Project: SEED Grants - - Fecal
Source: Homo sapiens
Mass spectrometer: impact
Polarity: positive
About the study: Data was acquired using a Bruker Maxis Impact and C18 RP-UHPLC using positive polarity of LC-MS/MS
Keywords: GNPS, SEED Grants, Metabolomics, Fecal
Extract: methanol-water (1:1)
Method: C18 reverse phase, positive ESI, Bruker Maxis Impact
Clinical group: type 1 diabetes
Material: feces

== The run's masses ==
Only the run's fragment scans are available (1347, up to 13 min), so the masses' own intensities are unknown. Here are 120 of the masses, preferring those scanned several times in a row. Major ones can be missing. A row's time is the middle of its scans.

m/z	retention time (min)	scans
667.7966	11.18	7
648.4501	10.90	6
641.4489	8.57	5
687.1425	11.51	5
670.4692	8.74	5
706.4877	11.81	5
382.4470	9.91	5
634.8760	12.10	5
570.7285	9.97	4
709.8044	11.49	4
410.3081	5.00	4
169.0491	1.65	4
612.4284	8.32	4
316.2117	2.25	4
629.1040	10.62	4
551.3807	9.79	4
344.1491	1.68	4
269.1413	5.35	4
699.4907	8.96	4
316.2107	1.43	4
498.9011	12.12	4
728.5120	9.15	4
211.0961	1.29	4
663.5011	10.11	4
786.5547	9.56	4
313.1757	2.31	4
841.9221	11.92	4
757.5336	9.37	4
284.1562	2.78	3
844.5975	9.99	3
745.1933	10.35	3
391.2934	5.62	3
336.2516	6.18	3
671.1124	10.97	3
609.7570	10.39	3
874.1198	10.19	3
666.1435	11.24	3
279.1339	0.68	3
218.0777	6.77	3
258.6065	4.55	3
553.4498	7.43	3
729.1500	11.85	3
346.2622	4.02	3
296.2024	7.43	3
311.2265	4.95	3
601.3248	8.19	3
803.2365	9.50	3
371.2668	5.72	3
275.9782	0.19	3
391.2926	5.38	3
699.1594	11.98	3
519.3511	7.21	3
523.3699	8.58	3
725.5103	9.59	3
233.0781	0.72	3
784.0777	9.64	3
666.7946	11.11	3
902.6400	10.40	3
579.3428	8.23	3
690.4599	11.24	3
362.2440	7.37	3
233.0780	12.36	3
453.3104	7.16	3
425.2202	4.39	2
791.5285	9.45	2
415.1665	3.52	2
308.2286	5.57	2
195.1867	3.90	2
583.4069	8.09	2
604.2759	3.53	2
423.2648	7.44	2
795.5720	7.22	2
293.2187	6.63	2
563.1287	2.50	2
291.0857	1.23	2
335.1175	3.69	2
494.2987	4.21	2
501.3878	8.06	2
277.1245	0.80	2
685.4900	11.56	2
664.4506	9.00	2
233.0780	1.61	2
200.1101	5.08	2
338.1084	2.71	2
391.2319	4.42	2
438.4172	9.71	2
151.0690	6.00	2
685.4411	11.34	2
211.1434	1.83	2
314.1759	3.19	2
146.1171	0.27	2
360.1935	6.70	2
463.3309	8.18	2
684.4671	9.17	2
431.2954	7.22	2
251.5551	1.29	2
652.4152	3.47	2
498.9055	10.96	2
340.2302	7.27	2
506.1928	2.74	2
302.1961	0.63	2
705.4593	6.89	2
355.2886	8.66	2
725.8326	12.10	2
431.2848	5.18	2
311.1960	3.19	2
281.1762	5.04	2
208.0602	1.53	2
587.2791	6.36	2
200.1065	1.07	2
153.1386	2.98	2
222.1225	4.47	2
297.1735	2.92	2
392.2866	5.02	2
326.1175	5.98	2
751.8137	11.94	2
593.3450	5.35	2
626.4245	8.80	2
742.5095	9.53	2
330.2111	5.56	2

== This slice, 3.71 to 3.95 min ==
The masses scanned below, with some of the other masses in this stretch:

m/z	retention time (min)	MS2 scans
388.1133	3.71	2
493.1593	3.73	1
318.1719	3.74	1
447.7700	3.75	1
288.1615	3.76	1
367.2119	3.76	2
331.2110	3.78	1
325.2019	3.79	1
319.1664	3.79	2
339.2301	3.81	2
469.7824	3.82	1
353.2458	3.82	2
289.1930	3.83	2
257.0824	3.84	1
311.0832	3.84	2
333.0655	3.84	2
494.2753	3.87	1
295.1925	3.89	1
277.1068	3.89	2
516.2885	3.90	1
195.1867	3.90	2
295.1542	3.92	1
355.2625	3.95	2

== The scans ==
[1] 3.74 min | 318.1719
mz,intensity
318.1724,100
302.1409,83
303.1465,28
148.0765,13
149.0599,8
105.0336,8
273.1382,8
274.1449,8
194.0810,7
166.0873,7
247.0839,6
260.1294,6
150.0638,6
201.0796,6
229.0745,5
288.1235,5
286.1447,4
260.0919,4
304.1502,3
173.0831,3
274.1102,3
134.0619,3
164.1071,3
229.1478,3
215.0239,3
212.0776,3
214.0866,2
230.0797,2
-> Candidate ion formulas, none certain: C18H24NO4+, score 0.63. Assuming C18H24NO4+: assigned product ions: 302.1409 C17H20NO4+, 288.1235 C16H18NO4+, 286.1447 C17H20NO3+, 274.1449 C16H20NO3+, 260.1294 C15H18NO3+, 260.0919 C14H14NO4+, 194.0810 C10H12NO3+, 166.0873 C9H12NO2+, 149.0599 C9H9O2+, 148.0765 C9H10NO+, 105.0336 C7H5O+.

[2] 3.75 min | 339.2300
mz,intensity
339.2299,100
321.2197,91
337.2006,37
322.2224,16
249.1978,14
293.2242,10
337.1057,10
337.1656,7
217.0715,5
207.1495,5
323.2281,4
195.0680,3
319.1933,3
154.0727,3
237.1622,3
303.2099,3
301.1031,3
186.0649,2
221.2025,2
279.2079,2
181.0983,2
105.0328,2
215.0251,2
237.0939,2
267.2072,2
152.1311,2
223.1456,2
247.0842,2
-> Tentative composition C18H31N2O4+. This scan alone may not settle the call. Estimated probability 0.68.
Fragment ions: 207.1495 = C12H19N2O+ | 249.1978 = C15H25N2O+ (C3H6O3 lost) | 293.2242 = C17H29N2O2+ (CH2O2 lost) | 321.2197 = C18H29N2O3+ (H2O lost) | 339.2299 = C18H31N2O4+ (precursor)

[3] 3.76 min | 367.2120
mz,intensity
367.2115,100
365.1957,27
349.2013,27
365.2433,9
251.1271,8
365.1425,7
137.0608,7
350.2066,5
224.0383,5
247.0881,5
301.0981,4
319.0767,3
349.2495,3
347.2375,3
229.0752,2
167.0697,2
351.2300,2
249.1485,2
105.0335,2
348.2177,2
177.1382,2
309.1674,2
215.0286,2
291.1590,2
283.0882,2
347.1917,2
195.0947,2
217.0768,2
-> Tentative composition C18H32NaO6+. This scan alone may not settle the call.

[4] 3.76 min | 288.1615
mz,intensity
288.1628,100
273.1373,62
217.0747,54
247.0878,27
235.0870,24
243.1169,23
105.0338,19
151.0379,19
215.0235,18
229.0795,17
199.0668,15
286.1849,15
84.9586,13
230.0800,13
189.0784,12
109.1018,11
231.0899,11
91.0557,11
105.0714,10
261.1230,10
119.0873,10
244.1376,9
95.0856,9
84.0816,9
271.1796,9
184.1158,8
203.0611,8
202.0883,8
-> By mass alone: 109.1018 C8H13+, 84.0816 C5H10N+.

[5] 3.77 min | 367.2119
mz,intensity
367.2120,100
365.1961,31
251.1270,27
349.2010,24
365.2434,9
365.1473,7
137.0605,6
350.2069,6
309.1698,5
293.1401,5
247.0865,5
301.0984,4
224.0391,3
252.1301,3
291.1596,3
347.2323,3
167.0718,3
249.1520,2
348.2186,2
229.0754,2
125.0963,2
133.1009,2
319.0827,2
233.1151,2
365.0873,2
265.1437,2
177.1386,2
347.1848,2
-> Tentative composition C18H32NaO6+. This scan alone may not settle the call.

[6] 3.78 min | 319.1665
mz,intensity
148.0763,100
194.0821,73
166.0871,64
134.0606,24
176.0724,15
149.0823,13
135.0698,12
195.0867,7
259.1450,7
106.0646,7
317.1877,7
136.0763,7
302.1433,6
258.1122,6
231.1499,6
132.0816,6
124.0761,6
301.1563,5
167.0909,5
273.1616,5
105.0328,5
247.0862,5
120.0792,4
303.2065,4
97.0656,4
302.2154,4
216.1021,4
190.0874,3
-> Likely formula C17H22N2O4 ([M+H]+, ion C17H23N2O4+). Estimated probability 0.86.
Fragment ions: 105.0328 = C7H5O+ | 106.0646 = C7H8N+ | 120.0792 = C8H10N+ | 124.0761 = C7H10NO+ | 132.0816 = C9H10N+ | 134.0606 = C8H8NO+ | 136.0763 = C8H10NO+ | 148.0763 = C9H10NO+ | 166.0871 = C9H12NO2+ | 194.0821 = C10H12NO3+ | 231.1499 = C14H19N2O+ (C3H4O3 lost) | 258.1122 = C15H16NO3+ (C2H7NO lost) | 259.1450 = C15H19N2O2+ (C2H4O2 lost) | 273.1616 = C16H21N2O2+ (CH2O2 lost) | 301.1563 = C17H21N2O3+ (H2O lost)

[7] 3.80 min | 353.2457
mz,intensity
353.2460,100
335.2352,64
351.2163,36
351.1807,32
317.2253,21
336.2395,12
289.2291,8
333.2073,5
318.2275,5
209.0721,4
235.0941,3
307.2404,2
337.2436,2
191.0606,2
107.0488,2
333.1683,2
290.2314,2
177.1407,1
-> Likely formula C19H32N2O4 ([M+H]+, ion C19H33N2O4+). Estimated probability 0.72.
Fragment ions: 289.2291 = C18H29N2O+ (CH2O2 + H2O lost) | 317.2253 = C19H29N2O2+ (2 H2O lost) | 335.2352 = C19H31N2O3+ (H2O lost) | 353.2460 = C19H33N2O4+ (precursor)

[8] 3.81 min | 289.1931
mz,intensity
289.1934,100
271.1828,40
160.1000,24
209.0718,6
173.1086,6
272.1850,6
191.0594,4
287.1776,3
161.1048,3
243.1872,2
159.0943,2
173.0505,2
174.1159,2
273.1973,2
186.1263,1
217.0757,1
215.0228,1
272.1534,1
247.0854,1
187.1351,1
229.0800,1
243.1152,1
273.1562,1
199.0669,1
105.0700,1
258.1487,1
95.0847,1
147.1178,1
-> Precursor loses H2O to 271.1828. Candidate ion formulas, none certain: C17H25N2O2+, score 0.82. Top candidate: [M+H]+ of C17H24N2O2. Assuming C17H25N2O2+: assigned ions: 271.1828 C17H23N2O+, 243.1872 C16H23N2+, 173.1086 C11H13N2+.

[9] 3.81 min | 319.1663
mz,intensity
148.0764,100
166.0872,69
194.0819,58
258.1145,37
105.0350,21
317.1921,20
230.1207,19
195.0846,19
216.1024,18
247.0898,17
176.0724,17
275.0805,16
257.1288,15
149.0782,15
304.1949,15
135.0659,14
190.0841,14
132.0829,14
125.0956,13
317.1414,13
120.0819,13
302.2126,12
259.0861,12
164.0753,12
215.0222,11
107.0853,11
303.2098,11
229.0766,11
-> Likely formula C17H22N2O4 ([M+H]+, ion C17H23N2O4+). This scan alone may not settle the call. Estimated probability 0.82.
Fragment ions: 105.0350 = C7H5O+ | 107.0853 = C8H11+ | 120.0819 = C8H10N+ | 125.0956 = C8H13O+ | 135.0659 = C5H11O4+ | 148.0764 = C9H10NO+ | 166.0872 = C9H12NO2+ | 190.0841 = C11H12NO2+ | 194.0819 = C10H12NO3+ | 216.1024 = C13H14NO2+ | 257.1288 = C15H17N2O2+ (C2H6O2 lost) | 258.1145 = C15H16NO3+ (C2H7NO lost)

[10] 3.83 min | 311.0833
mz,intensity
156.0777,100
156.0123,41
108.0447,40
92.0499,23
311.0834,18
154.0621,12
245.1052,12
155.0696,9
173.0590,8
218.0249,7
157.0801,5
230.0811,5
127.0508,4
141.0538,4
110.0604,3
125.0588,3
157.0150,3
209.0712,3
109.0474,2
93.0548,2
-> [M+H]+ of C12H14N4O4S, probably Sulfadimethoxine, COc1cc(NS(=O)(=O)c2ccc(N)cc2)nc(OC)n1. Estimated probability 0.79. Likely class: Benzene and substituted derivatives.
Chance of each structure for C12H14N4O4S [M+H]+: Sulfadimethoxine, COc1cc(NS(=O)(=O)c2ccc(N)cc2)nc(OC)n1 (0.79) | sulphamoprine, COc1cc(OC)nc(NS(=O)(=O)c2ccc(N)cc2)n1 (0.09) | Sulfadoxine, COc1ncnc(NS(=O)(=O)c2ccc(N)cc2)c1OC (0.05) | other (0.07)
Fragment ions: 92.0499 = C6H6N+ (piece *c1ccc(N)cc1) | 108.0447 = C6H6NO+ | 155.0696 = C8H11O3+ | 156.0123 = C6H6NO2S+ (piece *S(=O)(=O)c1ccc(N)cc1) | 245.1052 = C12H13N4O2+ (H2O2S lost) | 311.0834 = C12H15N4O4S+ (precursor)

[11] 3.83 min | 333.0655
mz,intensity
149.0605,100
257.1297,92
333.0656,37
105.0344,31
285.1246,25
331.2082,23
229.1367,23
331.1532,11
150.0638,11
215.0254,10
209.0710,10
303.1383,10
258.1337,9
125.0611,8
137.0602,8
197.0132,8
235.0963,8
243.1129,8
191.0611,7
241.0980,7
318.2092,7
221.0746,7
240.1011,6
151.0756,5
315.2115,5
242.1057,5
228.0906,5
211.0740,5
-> Appears at about the same time as scan 10, and the two masses fit one molecule, C12H14N4O4S, as [M+H]+ there and [M+Na]+ here. From this scan alone: Reads as inorganic or metal-containing ion. This scan alone may not settle the call. Estimated probability 0.70.

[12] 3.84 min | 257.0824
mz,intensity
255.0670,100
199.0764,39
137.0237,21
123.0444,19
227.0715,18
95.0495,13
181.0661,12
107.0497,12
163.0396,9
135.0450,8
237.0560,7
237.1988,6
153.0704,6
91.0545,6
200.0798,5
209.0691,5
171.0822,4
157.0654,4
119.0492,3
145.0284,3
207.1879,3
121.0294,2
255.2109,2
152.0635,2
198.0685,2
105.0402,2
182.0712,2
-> [M+H]+ of C15H12O4, probably Dihydrodaidzein, O=C1c2ccc(O)cc2OCC1c1ccc(O)cc1. Estimated probability 0.77. Likely class: Isoflavonoids.
Chance of each structure for C15H12O4 [M+H]+: Dihydrodaidzein, O=C1c2ccc(O)cc2OCC1c1ccc(O)cc1 (0.77) | isoliquiritigenin, O=C(C=Cc1ccc(O)cc1)c1ccc(O)cc1O (0.04) | 5-hydroxy-3-(4-hydroxyphenyl)-2,3-dihydrochromen-4-one, O=C1c2c(O)cccc2OCC1c1ccc(O)cc1 (0.03) | other (0.16)
Fragment ions: 91.0545 = C7H7+ benzyl/tropylium | 95.0495 = C6H7O+ (piece *c1ccc(O)cc1) | 107.0497 = C7H7O+ | 123.0444 = C7H7O2+ | 135.0450 = C8H7O2+ | 137.0237 = C7H5O3+ | 153.0704 = C12H9+ | 163.0396 = C9H7O3+ (piece *C1COc2cc(O)ccc2C1=O) | 181.0661 = C13H9O+ (C2H4O3 lost) | 199.0764 = C13H11O2+ (C2H2O2 lost) | 227.0715 = C14H11O3+ (CH2O lost)

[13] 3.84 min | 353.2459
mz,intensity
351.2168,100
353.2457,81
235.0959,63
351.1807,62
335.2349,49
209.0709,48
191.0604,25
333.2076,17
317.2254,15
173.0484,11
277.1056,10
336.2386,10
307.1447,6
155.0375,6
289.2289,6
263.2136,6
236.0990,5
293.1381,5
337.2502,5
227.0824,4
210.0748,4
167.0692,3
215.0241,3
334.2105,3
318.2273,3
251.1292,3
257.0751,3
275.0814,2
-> Tentative composition C19H33N2O4+. This scan alone may not settle the call. Much of the strong signal is not assigned to this ion.

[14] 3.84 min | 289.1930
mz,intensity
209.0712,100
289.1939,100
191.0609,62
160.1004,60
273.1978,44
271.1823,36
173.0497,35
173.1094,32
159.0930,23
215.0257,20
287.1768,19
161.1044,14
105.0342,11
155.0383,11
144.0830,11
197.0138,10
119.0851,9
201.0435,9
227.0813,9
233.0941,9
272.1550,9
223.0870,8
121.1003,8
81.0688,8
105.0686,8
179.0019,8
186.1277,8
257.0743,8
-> Precursor loses H2O to 271.1823.

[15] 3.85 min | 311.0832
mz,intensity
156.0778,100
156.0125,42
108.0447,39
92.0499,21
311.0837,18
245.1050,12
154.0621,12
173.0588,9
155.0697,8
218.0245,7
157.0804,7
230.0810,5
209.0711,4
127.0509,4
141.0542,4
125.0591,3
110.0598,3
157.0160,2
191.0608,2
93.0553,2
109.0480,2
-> [M+H]+ of C12H14N4O4S, probably Sulfadimethoxine, COc1cc(NS(=O)(=O)c2ccc(N)cc2)nc(OC)n1. Estimated probability 0.79. Likely class: Benzene and substituted derivatives.
Chance of each structure for C12H14N4O4S [M+H]+: Sulfadimethoxine, COc1cc(NS(=O)(=O)c2ccc(N)cc2)nc(OC)n1 (0.79) | sulphamoprine, COc1cc(OC)nc(NS(=O)(=O)c2ccc(N)cc2)n1 (0.09) | Sulfadoxine, COc1ncnc(NS(=O)(=O)c2ccc(N)cc2)c1OC (0.05) | other (0.07)
Fragment ions: 92.0499 = C6H6N+ (piece *c1ccc(N)cc1) | 108.0447 = C6H6NO+ | 127.0509 = C5H7N2O2+ | 141.0542 = C7H9O3+ | 155.0697 = C8H11O3+ | 156.0125 = C6H6NO2S+ (piece *S(=O)(=O)c1ccc(N)cc1) | 245.1050 = C12H13N4O2+ (H2O2S lost) | 311.0837 = C12H15N4O4S+ (precursor)

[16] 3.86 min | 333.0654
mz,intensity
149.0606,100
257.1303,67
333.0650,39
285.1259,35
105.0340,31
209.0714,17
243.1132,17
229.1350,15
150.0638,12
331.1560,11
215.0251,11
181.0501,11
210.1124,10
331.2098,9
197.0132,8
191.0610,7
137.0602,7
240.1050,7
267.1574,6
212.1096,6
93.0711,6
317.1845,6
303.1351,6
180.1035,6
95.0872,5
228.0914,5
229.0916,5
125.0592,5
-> Comes out with scan 10, and together they fit one molecule, C12H14N4O4S, as [M+H]+ there and [M+Na]+ here. Going by this scan only: Reads as inorganic or metal-containing ion. This scan alone may not settle the call. Estimated probability 0.72.

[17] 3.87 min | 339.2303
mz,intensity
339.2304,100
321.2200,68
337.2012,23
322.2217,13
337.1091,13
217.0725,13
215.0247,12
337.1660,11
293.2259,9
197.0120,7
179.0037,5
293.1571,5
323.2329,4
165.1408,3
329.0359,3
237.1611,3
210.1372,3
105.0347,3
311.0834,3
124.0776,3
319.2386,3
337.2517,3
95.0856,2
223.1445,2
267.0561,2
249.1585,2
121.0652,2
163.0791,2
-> Precursor loses H2O to 321.2200, CH2O2 to 293.2259.

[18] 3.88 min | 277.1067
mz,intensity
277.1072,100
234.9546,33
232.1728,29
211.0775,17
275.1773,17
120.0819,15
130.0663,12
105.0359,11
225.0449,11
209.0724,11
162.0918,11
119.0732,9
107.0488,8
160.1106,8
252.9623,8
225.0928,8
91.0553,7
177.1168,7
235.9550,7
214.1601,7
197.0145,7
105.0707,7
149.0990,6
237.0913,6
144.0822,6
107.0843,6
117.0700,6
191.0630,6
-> Reads as inorganic or metal-containing ion. This scan alone may not settle the call. Estimated probability 0.73.

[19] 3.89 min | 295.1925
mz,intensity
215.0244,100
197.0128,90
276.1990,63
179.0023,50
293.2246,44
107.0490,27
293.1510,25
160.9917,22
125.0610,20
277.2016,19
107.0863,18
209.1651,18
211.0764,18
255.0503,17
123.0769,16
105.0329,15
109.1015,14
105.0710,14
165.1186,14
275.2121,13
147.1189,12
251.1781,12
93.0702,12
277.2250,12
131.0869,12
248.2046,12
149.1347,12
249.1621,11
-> Precursor loses C6H10O4 to 149.1347. By mass alone: 125.0610 C7H9O2+, 109.1015 C8H13+, 107.0863 C8H11+, 93.0702 C7H9+.

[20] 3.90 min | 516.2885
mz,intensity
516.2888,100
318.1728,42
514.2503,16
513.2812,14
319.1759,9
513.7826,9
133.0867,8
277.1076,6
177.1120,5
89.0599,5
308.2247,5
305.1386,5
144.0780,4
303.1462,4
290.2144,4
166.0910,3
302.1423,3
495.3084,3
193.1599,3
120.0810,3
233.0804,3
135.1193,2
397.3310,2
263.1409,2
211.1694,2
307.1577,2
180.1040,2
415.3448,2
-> By mass alone: 120.0810 C8H10N+, 89.0599 C4H9O2+.

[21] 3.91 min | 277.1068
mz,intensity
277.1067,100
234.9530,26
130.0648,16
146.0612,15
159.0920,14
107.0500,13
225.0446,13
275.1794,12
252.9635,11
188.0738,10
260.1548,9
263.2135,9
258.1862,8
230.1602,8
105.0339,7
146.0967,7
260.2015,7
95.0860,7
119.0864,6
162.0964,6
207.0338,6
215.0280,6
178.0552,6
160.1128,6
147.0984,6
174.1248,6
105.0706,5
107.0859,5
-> By mass alone: 107.0859 C8H11+, 95.0860 C7H11+.

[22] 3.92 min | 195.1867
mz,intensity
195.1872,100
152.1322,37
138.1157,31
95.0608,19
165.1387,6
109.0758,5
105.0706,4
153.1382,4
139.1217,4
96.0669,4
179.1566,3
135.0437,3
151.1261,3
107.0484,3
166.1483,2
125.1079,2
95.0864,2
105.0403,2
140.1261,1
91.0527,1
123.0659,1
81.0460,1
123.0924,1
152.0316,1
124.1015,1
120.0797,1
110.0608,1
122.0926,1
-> Composition C12H23N2+; not identified further. This scan alone may not settle the call. Estimated probability 0.96.
Fragment ions: 95.0608 = C5H7N2+ | 95.0864 = C7H11+ | 105.0706 = C8H9+ | 109.0758 = C6H9N2+ (C6H14 lost) | 125.1079 = C7H13N2+ (C5H10 lost) | 165.1387 = C10H17N2+ (C2H6 lost) | 195.1872 = C12H23N2+ (precursor)

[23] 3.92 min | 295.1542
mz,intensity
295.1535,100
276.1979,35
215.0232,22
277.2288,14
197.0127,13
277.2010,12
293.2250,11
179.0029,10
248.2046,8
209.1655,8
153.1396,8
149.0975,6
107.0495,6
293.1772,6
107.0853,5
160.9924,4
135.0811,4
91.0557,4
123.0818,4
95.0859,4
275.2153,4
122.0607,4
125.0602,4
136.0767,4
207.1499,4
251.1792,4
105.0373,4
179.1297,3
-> Tentative composition C16H23O5+. This scan alone may not settle the call.

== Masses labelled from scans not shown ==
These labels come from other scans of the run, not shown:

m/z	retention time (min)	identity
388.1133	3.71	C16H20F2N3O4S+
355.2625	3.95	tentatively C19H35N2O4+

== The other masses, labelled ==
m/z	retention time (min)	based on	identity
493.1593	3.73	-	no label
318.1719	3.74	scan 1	no label
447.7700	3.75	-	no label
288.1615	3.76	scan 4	no label
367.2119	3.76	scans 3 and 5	tentatively C18H32NaO6+
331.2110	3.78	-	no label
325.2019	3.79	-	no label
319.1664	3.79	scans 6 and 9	probably C17H22N2O4 [M+H]+
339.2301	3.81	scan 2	tentatively C18H31N2O4+
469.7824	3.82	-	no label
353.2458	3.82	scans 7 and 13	probably C19H32N2O4 [M+H]+
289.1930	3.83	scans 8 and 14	no label
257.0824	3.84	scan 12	likely Dihydrodaidzein, C15H12O4 [M+H]+
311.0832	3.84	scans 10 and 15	likely Sulfadimethoxine, C12H14N4O4S [M+H]+, often an added standard
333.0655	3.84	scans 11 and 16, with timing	probably [M+Na]+ of the molecule that gives 311.0832 (likely Sulfadimethoxine), often an added standard
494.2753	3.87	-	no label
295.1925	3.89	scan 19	no label
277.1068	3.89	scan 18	probably an inorganic or metal-containing ion
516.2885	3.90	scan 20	no label
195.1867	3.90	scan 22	probably C12H23N2+
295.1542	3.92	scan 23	tentatively C16H23O5+

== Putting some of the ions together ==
- At 3.84 min, 2 masses probably come from one molecule, likely Sulfadimethoxine (C12H14N4O4S), often an added standard: 311.0832 [M+H]+ and 333.0655 [M+Na]+.